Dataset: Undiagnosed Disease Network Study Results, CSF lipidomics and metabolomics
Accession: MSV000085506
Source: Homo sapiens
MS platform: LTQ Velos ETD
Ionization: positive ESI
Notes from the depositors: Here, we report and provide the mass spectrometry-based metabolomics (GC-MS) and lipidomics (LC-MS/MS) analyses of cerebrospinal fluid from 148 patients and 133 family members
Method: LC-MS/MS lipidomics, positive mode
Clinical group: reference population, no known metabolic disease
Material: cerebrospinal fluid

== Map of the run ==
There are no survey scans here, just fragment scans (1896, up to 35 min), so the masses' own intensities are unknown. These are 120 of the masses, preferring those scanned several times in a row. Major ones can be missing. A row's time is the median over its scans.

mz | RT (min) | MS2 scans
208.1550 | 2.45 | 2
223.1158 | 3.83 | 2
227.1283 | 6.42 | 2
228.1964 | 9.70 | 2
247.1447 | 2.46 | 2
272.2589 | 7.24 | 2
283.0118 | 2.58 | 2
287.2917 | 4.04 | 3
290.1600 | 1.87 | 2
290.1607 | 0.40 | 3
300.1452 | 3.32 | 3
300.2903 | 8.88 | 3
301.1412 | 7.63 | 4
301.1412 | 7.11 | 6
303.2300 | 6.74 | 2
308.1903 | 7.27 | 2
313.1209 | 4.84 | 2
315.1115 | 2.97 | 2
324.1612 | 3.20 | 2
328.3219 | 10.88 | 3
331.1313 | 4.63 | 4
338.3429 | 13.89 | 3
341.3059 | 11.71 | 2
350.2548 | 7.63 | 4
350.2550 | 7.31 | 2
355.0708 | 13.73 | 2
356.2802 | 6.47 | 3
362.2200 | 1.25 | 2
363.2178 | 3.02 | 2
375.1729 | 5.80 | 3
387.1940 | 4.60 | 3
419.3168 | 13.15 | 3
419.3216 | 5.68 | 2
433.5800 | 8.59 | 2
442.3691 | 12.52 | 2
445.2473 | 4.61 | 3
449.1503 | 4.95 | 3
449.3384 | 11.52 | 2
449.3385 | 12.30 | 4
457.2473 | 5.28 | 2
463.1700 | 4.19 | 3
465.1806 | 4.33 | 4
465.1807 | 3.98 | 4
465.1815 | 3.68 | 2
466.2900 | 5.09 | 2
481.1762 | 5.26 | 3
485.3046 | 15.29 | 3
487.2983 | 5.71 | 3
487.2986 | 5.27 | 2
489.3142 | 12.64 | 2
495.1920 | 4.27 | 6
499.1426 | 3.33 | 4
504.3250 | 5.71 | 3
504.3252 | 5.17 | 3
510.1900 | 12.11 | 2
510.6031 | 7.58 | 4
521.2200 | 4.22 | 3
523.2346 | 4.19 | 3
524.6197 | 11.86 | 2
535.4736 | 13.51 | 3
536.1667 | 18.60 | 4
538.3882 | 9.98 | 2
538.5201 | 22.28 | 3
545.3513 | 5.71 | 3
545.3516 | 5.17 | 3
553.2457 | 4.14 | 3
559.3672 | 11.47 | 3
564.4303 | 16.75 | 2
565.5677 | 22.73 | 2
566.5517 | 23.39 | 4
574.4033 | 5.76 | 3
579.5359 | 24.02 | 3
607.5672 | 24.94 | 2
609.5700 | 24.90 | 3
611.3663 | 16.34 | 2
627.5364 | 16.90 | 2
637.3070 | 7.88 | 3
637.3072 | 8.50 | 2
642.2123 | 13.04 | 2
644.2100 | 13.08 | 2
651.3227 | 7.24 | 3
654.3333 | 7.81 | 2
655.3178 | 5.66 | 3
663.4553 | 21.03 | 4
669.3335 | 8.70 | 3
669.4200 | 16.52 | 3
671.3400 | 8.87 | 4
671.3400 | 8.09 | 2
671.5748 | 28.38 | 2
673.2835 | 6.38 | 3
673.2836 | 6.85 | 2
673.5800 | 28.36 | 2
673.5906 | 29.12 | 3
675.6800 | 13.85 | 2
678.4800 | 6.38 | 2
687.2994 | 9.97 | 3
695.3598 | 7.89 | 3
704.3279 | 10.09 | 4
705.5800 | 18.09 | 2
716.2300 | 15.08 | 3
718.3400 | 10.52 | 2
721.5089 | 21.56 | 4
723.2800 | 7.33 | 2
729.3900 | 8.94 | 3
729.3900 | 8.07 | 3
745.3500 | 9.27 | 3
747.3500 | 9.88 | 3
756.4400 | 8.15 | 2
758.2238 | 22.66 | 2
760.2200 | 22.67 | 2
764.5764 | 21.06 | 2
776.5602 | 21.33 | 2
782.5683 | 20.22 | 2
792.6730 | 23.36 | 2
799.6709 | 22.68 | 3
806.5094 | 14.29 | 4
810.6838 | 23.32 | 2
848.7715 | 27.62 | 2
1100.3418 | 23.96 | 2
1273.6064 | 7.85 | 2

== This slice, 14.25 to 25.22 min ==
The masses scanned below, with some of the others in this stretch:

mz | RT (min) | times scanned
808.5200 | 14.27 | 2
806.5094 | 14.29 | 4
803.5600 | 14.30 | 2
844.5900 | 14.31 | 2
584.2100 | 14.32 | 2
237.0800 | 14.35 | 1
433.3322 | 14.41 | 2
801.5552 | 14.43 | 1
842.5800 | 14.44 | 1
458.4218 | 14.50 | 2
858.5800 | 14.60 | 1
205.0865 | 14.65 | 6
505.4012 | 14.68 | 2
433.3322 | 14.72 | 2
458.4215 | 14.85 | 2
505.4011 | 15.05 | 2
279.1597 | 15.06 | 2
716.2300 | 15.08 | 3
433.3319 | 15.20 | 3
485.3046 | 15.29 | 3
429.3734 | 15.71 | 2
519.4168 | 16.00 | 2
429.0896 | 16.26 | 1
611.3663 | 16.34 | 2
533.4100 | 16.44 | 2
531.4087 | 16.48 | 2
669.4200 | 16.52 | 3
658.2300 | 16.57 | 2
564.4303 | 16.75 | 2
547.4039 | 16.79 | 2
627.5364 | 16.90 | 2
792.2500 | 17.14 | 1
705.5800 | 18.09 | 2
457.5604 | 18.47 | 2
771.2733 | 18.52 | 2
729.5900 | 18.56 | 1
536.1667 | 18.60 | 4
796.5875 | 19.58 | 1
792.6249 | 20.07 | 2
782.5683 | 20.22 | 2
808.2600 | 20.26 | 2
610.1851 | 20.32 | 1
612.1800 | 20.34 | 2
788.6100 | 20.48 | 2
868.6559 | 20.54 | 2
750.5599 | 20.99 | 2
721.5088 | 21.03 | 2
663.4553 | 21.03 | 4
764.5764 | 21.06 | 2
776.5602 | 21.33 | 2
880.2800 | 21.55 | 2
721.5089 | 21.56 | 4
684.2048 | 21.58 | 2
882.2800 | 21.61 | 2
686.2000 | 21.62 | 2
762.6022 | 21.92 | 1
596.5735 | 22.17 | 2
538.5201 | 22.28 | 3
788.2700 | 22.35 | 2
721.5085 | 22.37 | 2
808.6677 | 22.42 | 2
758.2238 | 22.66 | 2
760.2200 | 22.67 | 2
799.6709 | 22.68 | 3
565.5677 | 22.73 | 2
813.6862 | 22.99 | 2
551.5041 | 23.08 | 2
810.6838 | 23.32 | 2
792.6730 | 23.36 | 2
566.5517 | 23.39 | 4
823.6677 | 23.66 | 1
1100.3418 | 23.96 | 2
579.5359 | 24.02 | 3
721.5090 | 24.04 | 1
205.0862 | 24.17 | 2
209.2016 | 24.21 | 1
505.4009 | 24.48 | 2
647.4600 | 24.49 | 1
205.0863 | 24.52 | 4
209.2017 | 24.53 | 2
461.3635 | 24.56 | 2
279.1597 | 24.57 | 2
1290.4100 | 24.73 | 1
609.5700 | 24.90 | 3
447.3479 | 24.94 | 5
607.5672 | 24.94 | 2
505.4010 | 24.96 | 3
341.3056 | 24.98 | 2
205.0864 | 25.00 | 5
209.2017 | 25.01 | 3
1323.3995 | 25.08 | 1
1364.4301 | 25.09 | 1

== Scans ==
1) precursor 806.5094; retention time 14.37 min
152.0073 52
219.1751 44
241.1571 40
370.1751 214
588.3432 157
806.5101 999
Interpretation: Tentatively CC(C)Cc1cc(Cn2c(=O)n(Cc3cc(CC(C)C)c(O)c(C(C)(C)C)c3)c(=O)n(Cc3cc(CC(C)C)c(O)c(C(C)(C)C)c3)c2=O)cc(C(C)(C)C)c1O or a related isomer (C48H69N3O6, [M+Na]+). Class: Benzene and substituted derivatives.
Fragment ions: 806.5101 C48H69N3NaO6+ precursor; 370.1751 C18H25N3NaO4+; 241.1571 C15H22NaO+; 219.1751 C15H23O+; 152.0073 C3H3N3NaO3+

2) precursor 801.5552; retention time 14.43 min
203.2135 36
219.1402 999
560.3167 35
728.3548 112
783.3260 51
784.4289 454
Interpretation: Tentative composition C48H73N4O6+. This scan alone may not settle the call. Some main peaks are unassigned, so the spectrum may be mixed.

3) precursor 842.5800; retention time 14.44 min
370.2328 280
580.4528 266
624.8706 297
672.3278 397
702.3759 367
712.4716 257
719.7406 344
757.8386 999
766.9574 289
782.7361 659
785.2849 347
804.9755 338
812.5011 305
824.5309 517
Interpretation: Tentative composition C50H76N5O6+. Another ion of the same compound would help confirm this. Some main peaks are unassigned, so the spectrum may be mixed.

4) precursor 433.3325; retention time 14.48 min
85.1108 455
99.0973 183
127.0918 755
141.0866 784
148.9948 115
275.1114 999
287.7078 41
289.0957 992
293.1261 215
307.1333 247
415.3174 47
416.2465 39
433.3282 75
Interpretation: Tentative composition C27H45O4+. This scan alone may not settle the call. Some main peaks are unassigned, so the spectrum may be mixed.

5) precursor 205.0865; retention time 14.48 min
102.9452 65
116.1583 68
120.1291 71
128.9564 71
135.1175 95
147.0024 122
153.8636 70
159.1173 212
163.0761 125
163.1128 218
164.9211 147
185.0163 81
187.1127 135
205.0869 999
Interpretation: Tentative composition C12H13O3+. This scan alone may not settle the call.

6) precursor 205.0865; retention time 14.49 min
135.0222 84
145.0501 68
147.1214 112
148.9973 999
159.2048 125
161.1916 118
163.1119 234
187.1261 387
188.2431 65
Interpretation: Tentative composition C12H13O3+. This scan alone may not settle the call. Some main peaks are unassigned, so the spectrum may be mixed.

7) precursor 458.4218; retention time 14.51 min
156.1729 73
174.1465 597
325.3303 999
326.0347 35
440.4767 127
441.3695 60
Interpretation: The ion is C27H56NO4+. This scan alone may not settle the call.

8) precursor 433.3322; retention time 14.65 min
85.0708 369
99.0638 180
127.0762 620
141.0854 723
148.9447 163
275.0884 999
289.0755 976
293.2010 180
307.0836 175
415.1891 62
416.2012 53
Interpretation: The ion is C27H45O4+. This scan alone may not settle the call. Some main peaks are unassigned, so the spectrum may be mixed.

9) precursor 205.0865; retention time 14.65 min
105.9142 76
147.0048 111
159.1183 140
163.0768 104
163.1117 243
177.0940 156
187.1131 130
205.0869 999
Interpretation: The ion is C12H13O3+. This scan alone may not settle the call.

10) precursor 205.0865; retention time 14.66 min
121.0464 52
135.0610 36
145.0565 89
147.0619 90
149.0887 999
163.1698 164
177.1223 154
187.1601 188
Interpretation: The ion is C12H13O3+. This scan alone may not settle the call. Some main peaks are unassigned, so the spectrum may be mixed.

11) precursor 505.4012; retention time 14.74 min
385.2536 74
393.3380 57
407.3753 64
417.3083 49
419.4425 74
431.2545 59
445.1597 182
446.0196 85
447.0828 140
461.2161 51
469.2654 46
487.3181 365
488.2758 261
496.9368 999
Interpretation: Tentative composition C30H53N2O4+. This scan alone may not settle the call. Some main peaks are unassigned, so the spectrum may be mixed.

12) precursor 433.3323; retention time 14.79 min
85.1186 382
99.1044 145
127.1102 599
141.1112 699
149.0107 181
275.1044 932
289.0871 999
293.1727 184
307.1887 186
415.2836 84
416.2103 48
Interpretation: The ion is C27H45O4+. This scan alone may not settle the call. Some main peaks are unassigned, so the spectrum may be mixed.

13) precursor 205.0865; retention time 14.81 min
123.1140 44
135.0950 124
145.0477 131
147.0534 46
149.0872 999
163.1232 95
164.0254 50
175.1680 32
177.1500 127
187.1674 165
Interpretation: Tentative composition C12H13O3+. This scan alone may not settle the call. Some main peaks are unassigned, so the spectrum may be mixed.

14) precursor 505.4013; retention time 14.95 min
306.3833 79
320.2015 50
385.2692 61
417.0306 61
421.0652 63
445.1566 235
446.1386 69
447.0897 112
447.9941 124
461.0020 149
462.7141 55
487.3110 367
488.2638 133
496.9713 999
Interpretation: Tentative composition C30H53N2O4+. This scan alone may not settle the call. Some main peaks are unassigned, so the spectrum may be mixed.

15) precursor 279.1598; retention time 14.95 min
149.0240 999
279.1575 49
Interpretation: Likely formula C16H22O4 ([M+H]+, ion C16H23O4+). Class: Benzene and substituted derivatives.
Fragment ions: 279.1575 C16H23O4+ precursor; 149.0240 C8H5O3+
Ranked candidates for C16H22O4 [M+H]+: 30% Dibutyl phthalate, CCCCOC(=O)c1ccccc1C(=O)OCCCC; 7% Diisobutyl phthalate, CC(C)COC(=O)c1ccccc1C(=O)OCC(C)C; 7% Octyl hydrogen phthalate, CCCCCCCCOC(=O)c1ccccc1C(=O)O; 56% none of these

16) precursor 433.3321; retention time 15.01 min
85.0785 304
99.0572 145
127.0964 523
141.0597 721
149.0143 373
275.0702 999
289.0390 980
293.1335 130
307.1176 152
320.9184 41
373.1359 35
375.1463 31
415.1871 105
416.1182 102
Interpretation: Tentative composition C27H45O4+. This scan alone may not settle the call. Some main peaks are unassigned, so the spectrum may be mixed.

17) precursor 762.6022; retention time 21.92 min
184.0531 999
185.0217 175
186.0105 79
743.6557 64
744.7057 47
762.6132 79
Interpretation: [M+H]+ of PC 34:0, C42H84NO8P.
Fragment ions: 185.0217 C4H10O6P+

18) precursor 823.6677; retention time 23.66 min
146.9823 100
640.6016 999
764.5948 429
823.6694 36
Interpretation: Likely formula C46H93N2O6P ([M+Na]+, ion C46H93N2NaO6P+). Class: Sphingolipids.
Fragment ions: 823.6694 C46H93N2NaO6P+ precursor; 764.5948 C43H84NNaO6P+; 640.6016 C41H79NNaO2+; 146.9823 C2H5NaO4P+

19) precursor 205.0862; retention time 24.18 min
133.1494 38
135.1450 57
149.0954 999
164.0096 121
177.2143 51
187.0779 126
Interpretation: Tentative composition C12H13O3+. This scan alone may not settle the call.
Fragment ions: 149.0954 C10H13O+
Ranked candidates for C12H12O3 [M+H]+: 15% 4-ethyl-7-methoxycoumarin, CCc1cc(=O)oc2cc(OC)ccc12; 85% none of these

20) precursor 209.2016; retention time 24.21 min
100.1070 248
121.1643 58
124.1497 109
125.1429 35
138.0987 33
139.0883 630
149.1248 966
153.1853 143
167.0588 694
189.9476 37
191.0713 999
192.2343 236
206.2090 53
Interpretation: The ion is C13H25N2+. This scan alone may not settle the call. Some main peaks are unassigned, so the spectrum may be mixed.

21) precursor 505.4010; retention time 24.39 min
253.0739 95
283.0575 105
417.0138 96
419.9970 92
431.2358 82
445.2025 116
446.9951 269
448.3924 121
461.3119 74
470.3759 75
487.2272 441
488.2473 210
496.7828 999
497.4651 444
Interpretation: Tentative composition C30H53N2O4+. This scan alone may not settle the call. Some main peaks are unassigned, so the spectrum may be mixed.

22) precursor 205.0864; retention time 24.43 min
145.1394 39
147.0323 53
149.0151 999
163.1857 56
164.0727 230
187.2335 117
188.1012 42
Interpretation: The ion is C12H13O3+. This scan alone may not settle the call. Some main peaks are unassigned, so the spectrum may be mixed.

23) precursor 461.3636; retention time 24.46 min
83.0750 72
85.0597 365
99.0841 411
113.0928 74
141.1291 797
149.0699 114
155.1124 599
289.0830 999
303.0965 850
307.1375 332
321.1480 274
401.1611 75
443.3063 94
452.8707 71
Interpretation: The ion is C29H49O4+. This scan alone may not settle the call. Some main peaks are unassigned, so the spectrum may be mixed.

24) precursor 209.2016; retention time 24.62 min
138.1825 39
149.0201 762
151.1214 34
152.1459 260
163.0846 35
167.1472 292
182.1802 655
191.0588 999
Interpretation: The ion is C13H25N2+. This scan alone may not settle the call. Some main peaks are unassigned, so the spectrum may be mixed.

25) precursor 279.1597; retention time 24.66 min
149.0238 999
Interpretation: Likely formula C16H22O4 ([M+H]+, ion C16H23O4+).
Fragment ions: 149.0238 C8H5O3+
Ranked candidates for C16H22O4 [M+H]+: 30% Dibutyl phthalate, CCCCOC(=O)c1ccccc1C(=O)OCCCC; 6% Diisobutyl phthalate, CC(C)COC(=O)c1ccccc1C(=O)OCC(C)C; 5% Octyl hydrogen phthalate, CCCCCCCCOC(=O)c1ccccc1C(=O)O; 59% none of these

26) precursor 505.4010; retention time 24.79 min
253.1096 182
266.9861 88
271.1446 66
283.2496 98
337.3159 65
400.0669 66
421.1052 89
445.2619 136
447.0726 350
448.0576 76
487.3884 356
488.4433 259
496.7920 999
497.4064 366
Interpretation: Tentative composition C30H53N2O4+.

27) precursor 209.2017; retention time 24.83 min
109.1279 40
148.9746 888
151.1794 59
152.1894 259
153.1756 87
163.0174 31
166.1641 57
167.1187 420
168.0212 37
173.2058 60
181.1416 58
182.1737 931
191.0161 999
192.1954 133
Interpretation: Tentative composition C13H25N2+. This scan alone may not settle the call. Some main peaks are unassigned, so the spectrum may be mixed.

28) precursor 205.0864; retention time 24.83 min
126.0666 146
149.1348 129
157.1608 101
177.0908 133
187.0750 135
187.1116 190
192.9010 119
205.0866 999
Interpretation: Tentative composition C12H13O3+.

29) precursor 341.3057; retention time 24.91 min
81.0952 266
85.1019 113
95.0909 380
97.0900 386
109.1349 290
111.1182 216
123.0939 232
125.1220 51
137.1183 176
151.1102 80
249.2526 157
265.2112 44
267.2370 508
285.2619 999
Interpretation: Tentative composition C21H41O3+. This scan alone may not settle the call.

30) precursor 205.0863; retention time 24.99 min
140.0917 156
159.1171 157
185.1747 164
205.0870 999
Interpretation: The ion is C12H13O3+. This scan alone may not settle the call.

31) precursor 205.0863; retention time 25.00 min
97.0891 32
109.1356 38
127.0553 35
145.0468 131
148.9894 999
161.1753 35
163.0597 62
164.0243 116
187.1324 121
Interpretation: The ion is C12H13O3+. This scan alone may not settle the call. Some main peaks are unassigned, so the spectrum may be mixed.

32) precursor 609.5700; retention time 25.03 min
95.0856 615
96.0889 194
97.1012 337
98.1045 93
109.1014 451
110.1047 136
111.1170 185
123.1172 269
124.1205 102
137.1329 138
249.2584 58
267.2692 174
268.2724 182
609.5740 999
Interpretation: Low-mass fragments fit 137.1329 C10H17+, 123.1172 C9H15+, 111.1170 C8H15+, 109.1014 C8H13+, 97.1012 C7H13+, 95.0856 C7H11+.

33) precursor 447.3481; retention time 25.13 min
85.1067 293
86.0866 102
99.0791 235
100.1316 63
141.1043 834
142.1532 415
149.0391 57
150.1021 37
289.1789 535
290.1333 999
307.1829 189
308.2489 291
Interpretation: Tentative composition C28H47O4+. Some main peaks are unassigned, so the spectrum may be mixed.

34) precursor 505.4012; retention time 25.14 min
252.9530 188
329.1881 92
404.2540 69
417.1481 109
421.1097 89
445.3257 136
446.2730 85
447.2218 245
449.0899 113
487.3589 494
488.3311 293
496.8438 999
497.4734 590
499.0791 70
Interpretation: Tentative composition C30H53N2O4+. This scan alone may not settle the call. Some main peaks are unassigned, so the spectrum may be mixed.

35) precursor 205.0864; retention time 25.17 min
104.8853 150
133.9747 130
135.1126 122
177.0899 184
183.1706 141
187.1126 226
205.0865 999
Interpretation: Tentative composition C12H13O3+. This scan alone may not settle the call.

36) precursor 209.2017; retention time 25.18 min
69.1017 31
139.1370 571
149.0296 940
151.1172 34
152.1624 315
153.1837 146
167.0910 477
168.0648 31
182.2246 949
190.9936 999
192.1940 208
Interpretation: The ion is C13H25N2+. This scan alone may not settle the call. Some main peaks are unassigned, so the spectrum may be mixed.

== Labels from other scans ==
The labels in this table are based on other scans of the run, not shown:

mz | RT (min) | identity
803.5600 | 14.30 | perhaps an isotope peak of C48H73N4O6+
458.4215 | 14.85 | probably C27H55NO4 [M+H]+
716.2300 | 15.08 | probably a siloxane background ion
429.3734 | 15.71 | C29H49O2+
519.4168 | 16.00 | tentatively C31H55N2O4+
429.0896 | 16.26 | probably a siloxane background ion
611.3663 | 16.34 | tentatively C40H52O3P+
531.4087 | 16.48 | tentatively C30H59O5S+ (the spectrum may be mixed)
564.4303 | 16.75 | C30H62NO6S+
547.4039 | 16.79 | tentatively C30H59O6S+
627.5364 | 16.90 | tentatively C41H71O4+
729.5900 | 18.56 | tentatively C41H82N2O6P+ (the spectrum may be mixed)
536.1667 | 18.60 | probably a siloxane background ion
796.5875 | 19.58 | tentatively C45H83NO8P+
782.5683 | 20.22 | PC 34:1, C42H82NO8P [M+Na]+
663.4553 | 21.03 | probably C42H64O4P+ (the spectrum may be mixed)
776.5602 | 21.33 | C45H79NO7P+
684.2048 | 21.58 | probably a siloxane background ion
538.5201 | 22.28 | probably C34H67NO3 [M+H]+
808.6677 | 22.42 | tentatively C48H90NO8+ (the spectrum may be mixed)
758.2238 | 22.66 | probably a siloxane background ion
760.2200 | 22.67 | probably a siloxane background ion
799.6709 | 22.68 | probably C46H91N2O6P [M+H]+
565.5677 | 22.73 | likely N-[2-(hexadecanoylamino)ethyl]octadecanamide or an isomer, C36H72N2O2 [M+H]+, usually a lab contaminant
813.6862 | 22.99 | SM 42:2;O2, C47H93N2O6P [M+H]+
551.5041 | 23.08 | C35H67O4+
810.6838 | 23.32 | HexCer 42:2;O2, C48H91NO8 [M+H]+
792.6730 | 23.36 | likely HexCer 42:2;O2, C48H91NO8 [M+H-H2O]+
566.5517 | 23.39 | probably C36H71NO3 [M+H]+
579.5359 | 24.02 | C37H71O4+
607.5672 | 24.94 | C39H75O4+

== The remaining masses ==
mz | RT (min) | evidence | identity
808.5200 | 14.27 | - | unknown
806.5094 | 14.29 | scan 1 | tentatively CC(C)Cc1cc(Cn2c(=O)n(Cc3cc(CC(C)C)c(O)c(C(C)(C)C)c3)c(=O)n(Cc3cc(CC(C)C)c(O)c(C(C)(C)C)c3)c2=O)cc(C(C)(C)C)c1O or an isomer, C48H69N3O6 [M+Na]+, usually a lab contaminant
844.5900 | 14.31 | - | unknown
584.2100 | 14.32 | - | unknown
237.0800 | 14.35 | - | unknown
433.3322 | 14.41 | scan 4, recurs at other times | tentatively C27H45O4+ (the spectrum may be mixed) (perhaps background, or a peak's tail)
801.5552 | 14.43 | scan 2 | tentatively C48H73N4O6+ (the spectrum may be mixed)
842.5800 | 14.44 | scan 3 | tentatively C50H76N5O6+ (the spectrum may be mixed)
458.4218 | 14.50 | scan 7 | probably C27H56NO4+
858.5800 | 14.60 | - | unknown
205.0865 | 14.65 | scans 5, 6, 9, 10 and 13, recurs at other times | tentatively C12H13O3+ (perhaps background, or a peak's tail)
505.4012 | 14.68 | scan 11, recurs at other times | tentatively C30H53N2O4+ (the spectrum may be mixed) (perhaps background, or a peak's tail)
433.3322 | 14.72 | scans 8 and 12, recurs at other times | probably C27H45O4+ (the spectrum may be mixed) (perhaps background, or a peak's tail)
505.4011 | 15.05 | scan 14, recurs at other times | tentatively C30H53N2O4+ (the spectrum may be mixed) (perhaps background, or a peak's tail)
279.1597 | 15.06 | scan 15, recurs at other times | probably C16H22O4 [M+H]+ (perhaps background, or a peak's tail)
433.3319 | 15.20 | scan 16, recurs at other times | tentatively C27H45O4+ (the spectrum may be mixed) (perhaps background, or a peak's tail)
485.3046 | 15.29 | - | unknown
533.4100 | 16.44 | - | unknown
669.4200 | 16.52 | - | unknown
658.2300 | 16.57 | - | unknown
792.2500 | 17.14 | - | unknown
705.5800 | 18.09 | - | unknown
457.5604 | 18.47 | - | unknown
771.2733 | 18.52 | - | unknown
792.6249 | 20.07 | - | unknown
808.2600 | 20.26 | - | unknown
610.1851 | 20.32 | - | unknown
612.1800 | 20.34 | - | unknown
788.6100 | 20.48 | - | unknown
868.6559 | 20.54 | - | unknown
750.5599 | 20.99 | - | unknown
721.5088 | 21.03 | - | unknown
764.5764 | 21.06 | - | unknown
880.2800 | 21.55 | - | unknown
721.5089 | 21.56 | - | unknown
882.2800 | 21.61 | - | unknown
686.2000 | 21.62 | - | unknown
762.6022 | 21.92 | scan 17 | PC 34:0, C42H84NO8P [M+H]+
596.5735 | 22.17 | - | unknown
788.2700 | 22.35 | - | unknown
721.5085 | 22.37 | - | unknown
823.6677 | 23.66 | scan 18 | probably C46H93N2O6P [M+Na]+
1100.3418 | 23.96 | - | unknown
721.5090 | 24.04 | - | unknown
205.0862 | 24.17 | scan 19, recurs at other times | tentatively C12H13O3+ (perhaps background, or a peak's tail)
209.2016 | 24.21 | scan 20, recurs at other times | probably C13H25N2+ (the spectrum may be mixed) (perhaps background, or a peak's tail)
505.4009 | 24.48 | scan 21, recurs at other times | tentatively C30H53N2O4+ (the spectrum may be mixed) (perhaps background, or a peak's tail)
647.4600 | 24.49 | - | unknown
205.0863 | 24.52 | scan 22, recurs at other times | probably C12H13O3+ (the spectrum may be mixed) (perhaps background, or a peak's tail)
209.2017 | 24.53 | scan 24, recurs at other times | probably C13H25N2+ (the spectrum may be mixed) (perhaps background, or a peak's tail)
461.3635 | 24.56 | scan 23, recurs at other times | probably C29H49O4+ (the spectrum may be mixed) (perhaps background, or a peak's tail)
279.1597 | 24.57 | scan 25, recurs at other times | probably C16H22O4 [M+H]+ (perhaps background, or a peak's tail)
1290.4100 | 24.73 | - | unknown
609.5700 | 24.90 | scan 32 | unknown
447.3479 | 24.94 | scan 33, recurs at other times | tentatively C28H47O4+ (the spectrum may be mixed) (perhaps background, or a peak's tail)
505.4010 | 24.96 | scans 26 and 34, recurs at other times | tentatively C30H53N2O4+ (perhaps background, or a peak's tail)
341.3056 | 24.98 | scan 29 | tentatively C21H41O3+
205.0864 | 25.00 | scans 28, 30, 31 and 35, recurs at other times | tentatively C12H13O3+ (perhaps background, or a peak's tail)
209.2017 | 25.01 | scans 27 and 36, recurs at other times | tentatively C13H25N2+ (the spectrum may be mixed) (perhaps background, or a peak's tail)
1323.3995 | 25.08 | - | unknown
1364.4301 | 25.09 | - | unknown